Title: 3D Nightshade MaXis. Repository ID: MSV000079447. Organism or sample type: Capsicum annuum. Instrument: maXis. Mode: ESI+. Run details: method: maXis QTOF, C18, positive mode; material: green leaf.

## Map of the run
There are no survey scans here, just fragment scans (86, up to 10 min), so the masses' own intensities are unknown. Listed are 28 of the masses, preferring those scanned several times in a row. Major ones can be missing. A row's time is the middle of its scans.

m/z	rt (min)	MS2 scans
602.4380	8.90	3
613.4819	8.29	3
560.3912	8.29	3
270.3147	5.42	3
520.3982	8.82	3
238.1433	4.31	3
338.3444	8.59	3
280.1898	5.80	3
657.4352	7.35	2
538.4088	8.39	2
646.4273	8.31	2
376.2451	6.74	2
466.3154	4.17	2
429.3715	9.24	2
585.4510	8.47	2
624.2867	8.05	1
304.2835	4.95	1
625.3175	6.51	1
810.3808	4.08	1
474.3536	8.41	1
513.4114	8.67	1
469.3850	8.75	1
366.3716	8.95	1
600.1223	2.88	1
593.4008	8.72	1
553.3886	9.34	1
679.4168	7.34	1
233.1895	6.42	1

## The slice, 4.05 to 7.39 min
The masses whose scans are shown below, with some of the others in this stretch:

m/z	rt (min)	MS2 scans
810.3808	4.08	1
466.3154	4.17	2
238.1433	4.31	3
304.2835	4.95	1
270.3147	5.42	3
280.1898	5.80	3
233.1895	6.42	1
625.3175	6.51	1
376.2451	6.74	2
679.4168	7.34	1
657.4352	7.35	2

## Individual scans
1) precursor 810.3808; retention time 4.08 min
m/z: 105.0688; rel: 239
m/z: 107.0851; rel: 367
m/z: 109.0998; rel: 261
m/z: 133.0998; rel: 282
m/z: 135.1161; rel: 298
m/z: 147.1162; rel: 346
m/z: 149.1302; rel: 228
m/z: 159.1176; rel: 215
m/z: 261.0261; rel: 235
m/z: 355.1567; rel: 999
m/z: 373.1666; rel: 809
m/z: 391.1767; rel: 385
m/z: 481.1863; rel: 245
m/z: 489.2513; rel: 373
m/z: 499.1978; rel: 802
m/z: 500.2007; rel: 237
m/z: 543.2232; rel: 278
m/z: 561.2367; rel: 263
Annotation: Fragments with one fitting formula: 159.1176 C12H15+, 107.0851 C8H11+.

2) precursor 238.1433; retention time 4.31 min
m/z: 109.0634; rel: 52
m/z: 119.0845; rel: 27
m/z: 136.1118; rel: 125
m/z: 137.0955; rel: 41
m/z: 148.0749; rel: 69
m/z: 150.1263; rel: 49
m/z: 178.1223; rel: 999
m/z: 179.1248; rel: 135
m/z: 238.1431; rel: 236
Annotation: Likely formula C13H19NO3 ([M+H]+, ion C13H20NO3+).
Fragment ions:
- 109.0634 = C7H9O+ (loss of C6H11NO2)
- 136.1118 = C9H14N+ (loss of C4H6O3)
- 137.0955 = C9H13O+ (loss of C4H7NO2)
- 148.0749 = C9H10NO+ (loss of C4H10O2)
- 150.1263 = C10H16N+ (loss of C3H4O3)
- 178.1223 = C11H16NO+ (loss of C2H4O2)
- 238.1431 = C13H20NO3+ (precursor)

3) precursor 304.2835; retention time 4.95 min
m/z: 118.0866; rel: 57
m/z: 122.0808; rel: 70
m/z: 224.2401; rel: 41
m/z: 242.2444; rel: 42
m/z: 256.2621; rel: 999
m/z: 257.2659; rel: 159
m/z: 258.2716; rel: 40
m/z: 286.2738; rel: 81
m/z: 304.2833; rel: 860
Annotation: [M+H]+ of C17H37NO3; a weak lead is N,N-bis(2-hydroxyethyl)tridecan-1-amine oxide, CCCCCCCCCCCCC[N+]([O-])(CCO)CCO or something close to it. Likely class: Organonitrogen compounds.
Fragment ions:
- 118.0866 = C5H12NO2+ (loss of C12H26O)
- 122.0808 = C4H12NO3+ (loss of C13H26)
- 256.2621 = C16H34NO+ (loss of CH4O2)
- 286.2738 = C17H36NO2+ (loss of H2O)
- 304.2833 = C17H38NO3+ (precursor)

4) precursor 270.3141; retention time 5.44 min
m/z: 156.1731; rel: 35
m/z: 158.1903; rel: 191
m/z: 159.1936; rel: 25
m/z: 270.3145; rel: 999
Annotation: Likely Dimethyldioctylammonium, CCCCCCCC[N+](C)(C)CCCCCCCC (C18H40N, [M]+). Likely class: Organonitrogen compounds.
Fragment ions:
- 158.1903 = C10H24N+ (loss of C8H16)
- 270.3145 = C18H40N+ (precursor)
Candidates for C18H40N [M]+, with the chance of each:
- Dimethyldioctylammonium, CCCCCCCC[N+](C)(C)CCCCCCCC, p=83%
- not listed, p=17%

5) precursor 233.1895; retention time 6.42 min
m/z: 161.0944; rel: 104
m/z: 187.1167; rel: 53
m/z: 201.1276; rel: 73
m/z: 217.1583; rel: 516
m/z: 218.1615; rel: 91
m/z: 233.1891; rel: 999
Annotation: Likely formula C16H24O ([M+H]+, ion C16H25O+).
Fragment ions:
- 217.1583 = C15H21O+ (loss of CH4)
- 233.1891 = C16H25O+ (precursor)

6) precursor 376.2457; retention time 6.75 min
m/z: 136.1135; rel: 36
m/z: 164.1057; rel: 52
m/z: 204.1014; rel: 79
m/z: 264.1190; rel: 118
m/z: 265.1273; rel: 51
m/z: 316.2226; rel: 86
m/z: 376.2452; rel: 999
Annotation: Likely formula C20H35NO4 ([M+Na]+, ion C20H35NNaO4+).
Fragment ions:
- 204.1014 = C12H14NO2+
- 264.1190 = C12H19NNaO4+ (loss of C8H16)
- 316.2226 = C18H31NNaO2+ (loss of C2H4O2)
- 376.2452 = C20H35NNaO4+ (precursor)

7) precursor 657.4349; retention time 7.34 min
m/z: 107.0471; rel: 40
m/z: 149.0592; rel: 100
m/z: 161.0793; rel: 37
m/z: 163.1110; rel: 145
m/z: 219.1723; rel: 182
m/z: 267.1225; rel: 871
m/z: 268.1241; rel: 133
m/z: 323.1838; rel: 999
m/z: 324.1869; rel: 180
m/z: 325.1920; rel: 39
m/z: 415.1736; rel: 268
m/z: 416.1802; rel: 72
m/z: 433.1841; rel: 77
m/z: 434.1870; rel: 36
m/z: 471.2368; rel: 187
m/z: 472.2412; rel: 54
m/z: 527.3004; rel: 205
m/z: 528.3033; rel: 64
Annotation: [M+H]+ of C39H60O8; best candidate, uncertain: CC(C)(C)c1cc(CCC(=O)OCC(CO)(CO)COC(=O)CCc2cc(C(C)(C)C)c(O)c(C(C)(C)C)c2)cc(C(C)(C)C)c1O. Likely class: Benzene and substituted derivatives.
Fragment ions:
- 149.0592 = C9H9O2+
- 163.1110 = C11H15O+
- 267.1225 = C14H19O5+
- 323.1838 = C18H27O5+
- 415.1736 = C23H27O7+
- 433.1841 = C23H29O8+
- 471.2368 = C27H35O7+ (loss of C12H26O)
- 527.3004 = C31H43O7+ (loss of C8H18O)
Candidates for C39H60O8 [M+H]+, with the chance of each:
- CC(C)(C)c1cc(CCC(=O)OCC(CO)(CO)COC(=O)CCc2cc(C(C)(C)C)c(O)c(C(C)(C)C)c2)cc(C(C)(C)C)c1O, p=65%
- CC(C)(C)c1cc(CCC(=O)OCC(C)(COC(=O)CCc2cc(C(C)(C)C)c(O)c(C(C)(C)C)c2)C(O)O)cc(C(C)(C)C)c1O, p=7%
- not listed, p=28%

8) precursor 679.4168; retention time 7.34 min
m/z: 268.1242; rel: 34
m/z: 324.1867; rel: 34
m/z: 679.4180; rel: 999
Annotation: Comes out with scan 7, and together they fit one molecule, C39H60O8, as [M+H]+ there and [M+Na]+ here. So this ion is probably C39H60NaO8+.
Candidates for C39H60O8 [M+Na]+, with the chance of each:
- CC(C)(C)c1cc(CCC(=O)OCC(CO)(CO)COC(=O)CCc2cc(C(C)(C)C)c(O)c(C(C)(C)C)c2)cc(C(C)(C)C)c1O, p=14%
- not listed, p=86%

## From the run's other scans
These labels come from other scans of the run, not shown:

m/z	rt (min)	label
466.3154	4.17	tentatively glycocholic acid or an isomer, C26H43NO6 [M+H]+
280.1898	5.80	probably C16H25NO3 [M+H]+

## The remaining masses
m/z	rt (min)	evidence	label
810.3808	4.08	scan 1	unlabelled
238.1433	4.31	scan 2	probably C13H19NO3 [M+H]+
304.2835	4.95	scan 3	tentatively N,N-bis(2-hydroxyethyl)tridecan-1-amine oxide or an isomer, C17H37NO3 [M+H]+, usually a lab contaminant
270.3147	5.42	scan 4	likely Dimethyldioctylammonium, C18H40N [M]+, usually a lab contaminant
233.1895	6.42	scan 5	probably C16H24O [M+H]+
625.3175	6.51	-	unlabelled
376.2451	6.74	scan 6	probably C20H35NO4 [M+Na]+
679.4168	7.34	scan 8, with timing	probably [M+Na]+ of the molecule that gives 657.4352 (C39H60O8), usually a lab contaminant
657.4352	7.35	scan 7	tentatively CC(C)(C)c1cc(CCC(=O)OCC(CO)(CO)COC(=O)CCc2cc(C(C)(C)C)c(O)c(C(C)(C)C)c2)cc(C(C)(C)C)c1O, C39H60O8 [M+H]+, usually a lab contaminant

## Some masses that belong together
- At 7.35 min, 2 masses probably come from one molecule, tentatively CC(C)(C)c1cc(CCC(=O)OCC(CO)(CO)COC(=O)CCc2cc(C(C)(C)C)c(O)c(C(C)(C)C)c2)cc(C(C)(C)C)c1O (C39H60O8), usually a lab contaminant: 657.4352 [M+H]+ and 679.4168 [M+Na]+.